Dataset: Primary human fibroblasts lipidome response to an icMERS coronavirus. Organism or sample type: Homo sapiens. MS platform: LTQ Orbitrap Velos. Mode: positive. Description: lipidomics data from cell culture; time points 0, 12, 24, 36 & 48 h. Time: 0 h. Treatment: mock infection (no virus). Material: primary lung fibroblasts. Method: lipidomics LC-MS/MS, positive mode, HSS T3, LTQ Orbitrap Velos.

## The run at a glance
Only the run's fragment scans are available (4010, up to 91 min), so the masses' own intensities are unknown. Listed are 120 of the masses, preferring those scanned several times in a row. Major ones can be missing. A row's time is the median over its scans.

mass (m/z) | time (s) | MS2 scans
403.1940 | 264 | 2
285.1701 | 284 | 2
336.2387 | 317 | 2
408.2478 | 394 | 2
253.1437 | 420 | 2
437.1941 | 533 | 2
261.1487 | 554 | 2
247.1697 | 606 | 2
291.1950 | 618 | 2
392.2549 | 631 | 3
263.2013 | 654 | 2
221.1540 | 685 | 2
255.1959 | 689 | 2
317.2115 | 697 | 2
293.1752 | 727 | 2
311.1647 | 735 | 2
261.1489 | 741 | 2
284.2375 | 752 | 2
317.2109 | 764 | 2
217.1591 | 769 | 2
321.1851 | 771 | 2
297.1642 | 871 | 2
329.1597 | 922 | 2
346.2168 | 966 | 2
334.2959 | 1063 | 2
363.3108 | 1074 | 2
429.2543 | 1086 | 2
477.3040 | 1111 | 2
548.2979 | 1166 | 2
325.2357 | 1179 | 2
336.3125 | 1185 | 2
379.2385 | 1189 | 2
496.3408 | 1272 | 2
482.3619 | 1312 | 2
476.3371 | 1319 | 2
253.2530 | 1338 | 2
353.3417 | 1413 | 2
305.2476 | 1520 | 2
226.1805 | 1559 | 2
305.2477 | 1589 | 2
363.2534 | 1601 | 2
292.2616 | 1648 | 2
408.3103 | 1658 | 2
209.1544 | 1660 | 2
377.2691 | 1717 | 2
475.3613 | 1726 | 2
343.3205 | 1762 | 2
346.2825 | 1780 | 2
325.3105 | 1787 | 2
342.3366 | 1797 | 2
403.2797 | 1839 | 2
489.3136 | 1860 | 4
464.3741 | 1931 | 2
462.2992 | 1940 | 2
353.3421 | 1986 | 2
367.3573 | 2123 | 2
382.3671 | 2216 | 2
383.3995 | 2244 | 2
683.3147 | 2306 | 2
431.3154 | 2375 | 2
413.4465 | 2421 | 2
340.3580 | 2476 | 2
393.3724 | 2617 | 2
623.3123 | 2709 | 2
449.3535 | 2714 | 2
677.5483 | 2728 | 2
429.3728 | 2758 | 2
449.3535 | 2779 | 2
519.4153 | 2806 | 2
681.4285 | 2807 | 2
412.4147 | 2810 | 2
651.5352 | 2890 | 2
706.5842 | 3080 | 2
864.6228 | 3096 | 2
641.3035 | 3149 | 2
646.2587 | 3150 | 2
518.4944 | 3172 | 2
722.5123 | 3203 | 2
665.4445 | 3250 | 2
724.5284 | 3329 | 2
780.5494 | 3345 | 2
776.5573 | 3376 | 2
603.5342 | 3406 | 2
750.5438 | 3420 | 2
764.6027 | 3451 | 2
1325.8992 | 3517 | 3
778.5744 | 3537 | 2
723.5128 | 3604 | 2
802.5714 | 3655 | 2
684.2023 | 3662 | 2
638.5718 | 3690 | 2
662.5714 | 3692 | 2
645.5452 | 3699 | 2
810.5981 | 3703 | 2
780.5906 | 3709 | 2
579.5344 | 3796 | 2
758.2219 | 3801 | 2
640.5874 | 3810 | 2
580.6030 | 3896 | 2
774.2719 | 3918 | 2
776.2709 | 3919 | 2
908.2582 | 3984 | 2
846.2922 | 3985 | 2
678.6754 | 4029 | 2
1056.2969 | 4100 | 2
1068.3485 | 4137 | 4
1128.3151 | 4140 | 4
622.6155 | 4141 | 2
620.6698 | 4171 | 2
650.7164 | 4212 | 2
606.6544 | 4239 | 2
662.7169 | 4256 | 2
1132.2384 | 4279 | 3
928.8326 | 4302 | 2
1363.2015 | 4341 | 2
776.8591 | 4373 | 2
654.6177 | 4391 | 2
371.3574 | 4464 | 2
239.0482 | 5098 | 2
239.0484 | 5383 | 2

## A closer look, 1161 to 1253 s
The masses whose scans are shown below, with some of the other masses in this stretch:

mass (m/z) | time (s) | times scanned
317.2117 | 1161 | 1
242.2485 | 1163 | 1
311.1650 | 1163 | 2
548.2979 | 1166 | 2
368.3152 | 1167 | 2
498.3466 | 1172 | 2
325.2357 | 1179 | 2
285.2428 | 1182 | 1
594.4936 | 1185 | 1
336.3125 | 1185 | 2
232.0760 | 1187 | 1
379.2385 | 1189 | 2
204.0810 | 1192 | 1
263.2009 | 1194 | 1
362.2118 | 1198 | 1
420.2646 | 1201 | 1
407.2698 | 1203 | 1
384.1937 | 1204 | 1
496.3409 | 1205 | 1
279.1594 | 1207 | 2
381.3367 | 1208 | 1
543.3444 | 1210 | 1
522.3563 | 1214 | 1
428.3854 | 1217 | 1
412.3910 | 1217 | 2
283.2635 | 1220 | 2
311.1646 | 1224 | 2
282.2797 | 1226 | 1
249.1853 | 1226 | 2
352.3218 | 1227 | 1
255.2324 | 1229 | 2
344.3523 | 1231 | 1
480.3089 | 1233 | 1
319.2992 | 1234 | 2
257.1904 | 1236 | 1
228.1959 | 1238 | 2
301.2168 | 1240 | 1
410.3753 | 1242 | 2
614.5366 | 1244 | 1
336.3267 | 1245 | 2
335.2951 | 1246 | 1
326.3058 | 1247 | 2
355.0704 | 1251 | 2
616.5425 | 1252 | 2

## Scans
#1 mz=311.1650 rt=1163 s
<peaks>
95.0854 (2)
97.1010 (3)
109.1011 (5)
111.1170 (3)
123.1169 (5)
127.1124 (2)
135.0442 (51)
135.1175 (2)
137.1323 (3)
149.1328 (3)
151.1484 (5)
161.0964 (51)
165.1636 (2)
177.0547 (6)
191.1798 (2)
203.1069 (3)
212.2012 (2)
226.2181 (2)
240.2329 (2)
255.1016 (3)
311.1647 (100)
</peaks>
Peaks explained: 177.0547 C10H9O3+, 161.0964 C11H13O+, 135.0442 C8H7O2+. Level 3: C20H22O3 | [M+H]+ | Avobenzone or isomer | COc1ccc(C(=O)CC(=O)c2ccc(C(C)(C)C)cc2)cc1. Compound class: Phenylpropanoids and polyketides > Linear 1,3-diarylpropanoids.

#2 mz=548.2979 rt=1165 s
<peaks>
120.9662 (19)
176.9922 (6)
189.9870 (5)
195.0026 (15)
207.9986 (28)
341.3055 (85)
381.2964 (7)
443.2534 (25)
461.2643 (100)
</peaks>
[M+Na]+ of LPS 18:0, C24H48NO9P.

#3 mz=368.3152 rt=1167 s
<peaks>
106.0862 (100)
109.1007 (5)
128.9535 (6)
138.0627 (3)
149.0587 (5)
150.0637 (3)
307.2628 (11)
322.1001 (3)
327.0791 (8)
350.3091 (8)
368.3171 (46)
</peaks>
Tentative formulas, best first: C22H42NO3+, score 0.64. If right, neutral C22H41NO3, [M+H]+. If C22H42NO3+: fragments: 307.2628 C20H35O2+, 149.0587 C9H9O2+, 106.0862 C4H12NO2+.

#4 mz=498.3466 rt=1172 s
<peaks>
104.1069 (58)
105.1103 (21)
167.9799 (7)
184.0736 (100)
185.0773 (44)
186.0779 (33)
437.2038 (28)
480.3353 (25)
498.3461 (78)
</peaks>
Neutral losses: H2O to 480.3353. Small ions: 104.1069 C5H14NO+.

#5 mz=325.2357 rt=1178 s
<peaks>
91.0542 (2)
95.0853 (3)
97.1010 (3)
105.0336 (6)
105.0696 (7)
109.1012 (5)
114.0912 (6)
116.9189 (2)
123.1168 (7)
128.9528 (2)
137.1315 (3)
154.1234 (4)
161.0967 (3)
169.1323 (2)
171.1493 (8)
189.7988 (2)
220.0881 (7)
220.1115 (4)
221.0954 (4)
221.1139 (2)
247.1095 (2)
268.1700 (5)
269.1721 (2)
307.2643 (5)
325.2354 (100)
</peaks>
Best ion formula, uncertain: C19H33O4+. This spectrum alone may not be enough to confirm it.

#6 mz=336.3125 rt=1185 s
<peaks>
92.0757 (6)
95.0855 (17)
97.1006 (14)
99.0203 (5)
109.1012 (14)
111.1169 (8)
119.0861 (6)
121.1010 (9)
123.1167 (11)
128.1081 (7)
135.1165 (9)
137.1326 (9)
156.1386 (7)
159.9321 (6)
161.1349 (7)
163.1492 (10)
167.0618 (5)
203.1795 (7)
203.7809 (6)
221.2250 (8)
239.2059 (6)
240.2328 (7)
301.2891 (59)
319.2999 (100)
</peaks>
Small ions: 135.1165 C10H15+, 123.1167 C9H15+, 109.1012 C8H13+, 97.1006 C7H13+, 95.0855 C7H11+.

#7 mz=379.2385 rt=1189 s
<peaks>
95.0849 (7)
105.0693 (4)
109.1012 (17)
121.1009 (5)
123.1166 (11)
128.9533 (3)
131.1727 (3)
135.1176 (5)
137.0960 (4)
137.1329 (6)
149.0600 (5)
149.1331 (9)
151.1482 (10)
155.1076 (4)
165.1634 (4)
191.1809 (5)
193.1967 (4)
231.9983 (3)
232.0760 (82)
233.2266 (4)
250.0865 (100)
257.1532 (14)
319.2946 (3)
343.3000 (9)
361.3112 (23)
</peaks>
Peaks explained: 257.1532 C17H21O2+, 250.0865 C16H12NO2+, 123.1166 C9H15+, 109.1012 C8H13+. Likely Octocrylene, CCCCC(CC)COC(=O)C(C#N)=C(c1ccccc1)c1ccccc1 (C24H27NO2, [M+NH4]+). Likely class: Benzene and substituted derivatives.
Ranked candidates for C24H27NO2 [M+NH4]+: Octocrylene, CCCCC(CC)COC(=O)C(C#N)=C(c1ccccc1)c1ccccc1, p=0.71 | octan-2-yl 2-cyano-3,3-diphenylprop-2-enoate, CCCCCCC(C)OC(=O)C(C#N)=C(c1ccccc1)c1ccccc1, p=0.14 | octyl 2-cyano-3,3-diphenylprop-2-enoate, CCCCCCCCOC(=O)C(C#N)=C(c1ccccc1)c1ccccc1, p=0.03 | other, p=0.12

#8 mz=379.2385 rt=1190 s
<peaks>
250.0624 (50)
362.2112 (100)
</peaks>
Ion formula C24H31N2O2+; adduct and structure open.
Ranked candidates for C24H27NO2 [M+NH4]+: Levophenacylmorphan, O=C(CN1CCC23CCCCC2C1Cc1ccc(O)cc13)c1ccccc1, p=0.18 | other, p=0.82

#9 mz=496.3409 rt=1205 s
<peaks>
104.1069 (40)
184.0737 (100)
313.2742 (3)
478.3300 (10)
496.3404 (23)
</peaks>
Fragments: 478.3300 C24H49NO6P+, 184.0737 C5H15NO4P+, 104.1069 C5H14NO+. lysophosphatidylcholine; LPC 16:0; C24H50NO7P; [M+H]+.

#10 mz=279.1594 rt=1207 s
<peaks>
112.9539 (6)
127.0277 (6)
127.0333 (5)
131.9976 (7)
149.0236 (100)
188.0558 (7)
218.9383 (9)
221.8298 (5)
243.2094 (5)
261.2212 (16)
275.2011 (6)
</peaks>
Likely formula C16H22O4 ([M+H]+, ion C16H23O4+). Likely class: Benzene and substituted derivatives.
Ranked candidates for C16H22O4 [M+H]+: Diisobutyl phthalate, CC(C)COC(=O)c1ccccc1C(=O)OCC(C)C, p=0.21 | Octyl hydrogen phthalate, CCCCCCCCOC(=O)c1ccccc1C(=O)O, p=0.06 | Dibutyl phthalate, CCCCOC(=O)c1ccccc1C(=O)OCCCC, p=0.05 | other, p=0.68

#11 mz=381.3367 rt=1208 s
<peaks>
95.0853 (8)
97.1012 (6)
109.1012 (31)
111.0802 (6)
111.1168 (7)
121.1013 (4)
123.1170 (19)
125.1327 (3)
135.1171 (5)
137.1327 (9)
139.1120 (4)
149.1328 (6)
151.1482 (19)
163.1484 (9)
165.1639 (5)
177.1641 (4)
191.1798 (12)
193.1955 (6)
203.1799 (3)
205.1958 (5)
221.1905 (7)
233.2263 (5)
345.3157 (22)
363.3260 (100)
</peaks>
Fragment formulas: 363.3260 C24H43O2+, 109.1012 C8H13+. Level 3: related to FA 22:1, with +C2H2O (+42.0106 Da). 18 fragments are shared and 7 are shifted. Ion C24H45O3+, neutral C24H44O3. Treat the relationship as a lead only.

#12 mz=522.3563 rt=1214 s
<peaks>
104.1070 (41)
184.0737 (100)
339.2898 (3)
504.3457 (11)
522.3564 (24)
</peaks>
lysophosphatidylcholine; LPC 18:1; C26H52NO7P; [M+H]+.

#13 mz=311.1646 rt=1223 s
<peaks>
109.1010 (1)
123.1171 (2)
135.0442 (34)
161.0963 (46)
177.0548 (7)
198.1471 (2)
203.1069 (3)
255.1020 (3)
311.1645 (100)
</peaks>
Fragments: 255.1020 C16H15O3+, 177.0548 C10H9O3+, 161.0963 C11H13O+, 135.0442 C8H7O2+. Neutral formula C20H22O3 ([M+H]+); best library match Avobenzone, SMILES c1cc(C(=O)CC(=O)c2ccc(C(C)(C)C)cc2)ccc1OC. (Linear 1,3-diarylpropanoids)

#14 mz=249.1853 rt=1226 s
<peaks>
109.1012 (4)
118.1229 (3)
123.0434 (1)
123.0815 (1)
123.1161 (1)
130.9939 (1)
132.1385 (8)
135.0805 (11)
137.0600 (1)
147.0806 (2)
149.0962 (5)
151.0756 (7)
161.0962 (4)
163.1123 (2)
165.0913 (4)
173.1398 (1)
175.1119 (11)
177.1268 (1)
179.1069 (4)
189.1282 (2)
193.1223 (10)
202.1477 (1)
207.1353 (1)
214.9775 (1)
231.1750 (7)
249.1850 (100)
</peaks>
Assigned product ions: 231.1750 C16H23O+, 193.1223 C12H17O2+, 175.1119 C12H15O+, 151.0756 C9H11O2+, 149.0962 C10H13O+, 135.0805 C9H11O+. Likely formula C16H24O2 ([M+H]+, ion C16H25O2+).

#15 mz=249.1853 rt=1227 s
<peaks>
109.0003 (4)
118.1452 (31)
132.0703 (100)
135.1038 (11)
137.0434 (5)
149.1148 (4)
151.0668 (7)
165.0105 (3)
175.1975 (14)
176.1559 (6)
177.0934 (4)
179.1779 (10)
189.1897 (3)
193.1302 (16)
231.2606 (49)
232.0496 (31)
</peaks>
Ion formula C16H25O2+; adduct and structure open. A better scan would help confirm this. Much of the strong signal is not assigned to this ion.

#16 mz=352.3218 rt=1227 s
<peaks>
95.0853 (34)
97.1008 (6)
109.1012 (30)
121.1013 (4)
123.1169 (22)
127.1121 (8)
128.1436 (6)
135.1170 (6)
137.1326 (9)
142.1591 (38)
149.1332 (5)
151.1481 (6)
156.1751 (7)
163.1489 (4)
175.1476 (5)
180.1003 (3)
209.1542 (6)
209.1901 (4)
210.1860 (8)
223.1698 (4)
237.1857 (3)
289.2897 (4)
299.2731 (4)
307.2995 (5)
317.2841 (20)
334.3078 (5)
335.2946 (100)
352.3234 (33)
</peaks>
Assigned ions: 335.2946 C22H39O2+, 142.1591 C9H20N+. Ion formula C22H42NO2+; adduct and structure open.

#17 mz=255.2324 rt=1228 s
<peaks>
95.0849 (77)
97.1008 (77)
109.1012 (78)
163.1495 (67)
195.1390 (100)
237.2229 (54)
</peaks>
Neutral losses: H2O to 237.2229. Peaks explained: 109.1012 C8H13+, 97.1008 C7H13+, 95.0849 C7H11+. Likely formula C16H30O2 ([M+H]+, ion C16H31O2+).

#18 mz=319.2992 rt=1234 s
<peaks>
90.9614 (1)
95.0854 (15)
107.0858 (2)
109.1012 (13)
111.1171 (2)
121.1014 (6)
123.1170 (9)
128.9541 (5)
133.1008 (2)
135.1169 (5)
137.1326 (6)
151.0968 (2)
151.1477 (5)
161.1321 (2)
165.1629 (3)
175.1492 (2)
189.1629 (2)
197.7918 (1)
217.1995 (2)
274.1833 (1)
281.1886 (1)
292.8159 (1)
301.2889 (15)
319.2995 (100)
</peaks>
Assigned ions: 301.2889 C22H37+, 123.1170 C9H15+, 109.1012 C8H13+, 95.0854 C7H11+. Ion formula C22H39O+; adduct and structure open. Likely class: Fatty Acyls.

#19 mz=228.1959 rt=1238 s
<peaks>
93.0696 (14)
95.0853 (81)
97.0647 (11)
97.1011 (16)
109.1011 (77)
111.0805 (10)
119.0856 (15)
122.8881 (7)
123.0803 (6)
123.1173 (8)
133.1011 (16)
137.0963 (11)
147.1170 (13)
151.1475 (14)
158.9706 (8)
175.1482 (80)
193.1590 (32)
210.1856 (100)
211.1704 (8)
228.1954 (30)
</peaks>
Fragment formulas: 210.1856 C13H24NO+, 175.1482 C13H19+, 95.0853 C7H11+. Ion formula C13H26NO2+; adduct and structure open. Likely class: Fatty Acyls.

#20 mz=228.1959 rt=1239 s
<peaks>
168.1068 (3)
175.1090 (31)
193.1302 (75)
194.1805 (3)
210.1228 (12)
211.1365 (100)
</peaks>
Best ion formula, uncertain: C13H26NO2+. A better scan would help confirm this. Much of the strong signal is not assigned to this ion.

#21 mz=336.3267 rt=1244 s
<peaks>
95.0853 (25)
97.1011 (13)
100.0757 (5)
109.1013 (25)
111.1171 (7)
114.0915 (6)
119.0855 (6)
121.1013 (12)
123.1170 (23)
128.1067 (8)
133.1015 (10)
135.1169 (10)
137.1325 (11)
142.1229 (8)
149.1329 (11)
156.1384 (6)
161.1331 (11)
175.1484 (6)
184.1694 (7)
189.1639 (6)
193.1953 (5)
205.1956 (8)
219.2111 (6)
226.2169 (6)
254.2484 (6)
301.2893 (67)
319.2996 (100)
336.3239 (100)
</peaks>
Peaks explained: 319.2996 C22H39O+, 301.2893 C22H37+, 109.1013 C8H13+, 95.0853 C7H11+. Ion formula C22H42NO+; adduct and structure open.

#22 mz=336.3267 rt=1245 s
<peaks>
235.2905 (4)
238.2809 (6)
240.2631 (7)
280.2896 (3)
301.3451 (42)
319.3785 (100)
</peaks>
Ion formula C22H42NO+; adduct and structure open. A better scan would help confirm this. Much of the strong signal is not assigned to this ion.

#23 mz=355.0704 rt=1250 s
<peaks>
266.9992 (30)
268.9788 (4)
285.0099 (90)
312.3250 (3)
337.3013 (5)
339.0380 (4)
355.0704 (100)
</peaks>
Reads as siloxane background ion.

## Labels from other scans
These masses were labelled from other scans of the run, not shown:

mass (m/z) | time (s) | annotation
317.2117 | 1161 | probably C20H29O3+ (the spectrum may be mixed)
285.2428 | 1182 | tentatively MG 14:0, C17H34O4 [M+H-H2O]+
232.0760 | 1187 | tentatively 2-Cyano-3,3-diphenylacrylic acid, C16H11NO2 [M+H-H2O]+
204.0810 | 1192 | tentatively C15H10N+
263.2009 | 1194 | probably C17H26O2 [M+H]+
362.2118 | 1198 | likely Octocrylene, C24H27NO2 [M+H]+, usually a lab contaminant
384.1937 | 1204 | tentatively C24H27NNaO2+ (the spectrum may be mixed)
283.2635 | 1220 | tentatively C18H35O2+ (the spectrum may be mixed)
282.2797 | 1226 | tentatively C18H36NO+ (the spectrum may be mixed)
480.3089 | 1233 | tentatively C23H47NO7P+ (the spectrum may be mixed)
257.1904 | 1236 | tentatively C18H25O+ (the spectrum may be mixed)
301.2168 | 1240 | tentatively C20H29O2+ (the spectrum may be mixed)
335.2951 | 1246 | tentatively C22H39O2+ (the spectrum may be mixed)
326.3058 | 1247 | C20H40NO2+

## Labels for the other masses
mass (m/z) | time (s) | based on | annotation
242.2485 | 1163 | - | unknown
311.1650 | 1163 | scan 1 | tentatively Avobenzone or an isomer, C20H22O3 [M+H]+
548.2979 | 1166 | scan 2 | LPS 18:0, C24H48NO9P [M+Na]+
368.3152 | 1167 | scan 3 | unknown
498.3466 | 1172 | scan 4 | unknown
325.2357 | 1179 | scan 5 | tentatively C19H33O4+
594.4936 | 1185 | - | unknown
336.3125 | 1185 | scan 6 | unknown
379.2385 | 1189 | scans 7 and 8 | likely Octocrylene, C24H27NO2 [M+NH4]+, usually a lab contaminant
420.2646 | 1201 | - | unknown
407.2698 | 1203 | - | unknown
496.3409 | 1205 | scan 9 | LPC 16:0, C24H50NO7P [M+H]+
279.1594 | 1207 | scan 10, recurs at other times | probably C16H22O4 [M+H]+ (perhaps background, or a peak's tail)
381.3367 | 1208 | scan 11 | C24H45O3+
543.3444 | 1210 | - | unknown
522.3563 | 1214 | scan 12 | LPC 18:1, C26H52NO7P [M+H]+
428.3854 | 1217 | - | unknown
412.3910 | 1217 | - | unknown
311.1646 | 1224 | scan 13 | putatively Avobenzone, C20H22O3 [M+H]+
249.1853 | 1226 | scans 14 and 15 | probably C16H24O2 [M+H]+
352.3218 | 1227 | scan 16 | C22H42NO2+
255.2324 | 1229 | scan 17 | probably C16H30O2 [M+H]+
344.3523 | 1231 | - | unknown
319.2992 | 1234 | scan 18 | C22H39O+
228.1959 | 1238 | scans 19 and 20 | C13H26NO2+
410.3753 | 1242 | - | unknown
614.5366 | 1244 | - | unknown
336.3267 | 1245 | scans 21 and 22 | C22H42NO+
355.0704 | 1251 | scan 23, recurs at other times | probably a siloxane background ion (perhaps background, or a peak's tail)
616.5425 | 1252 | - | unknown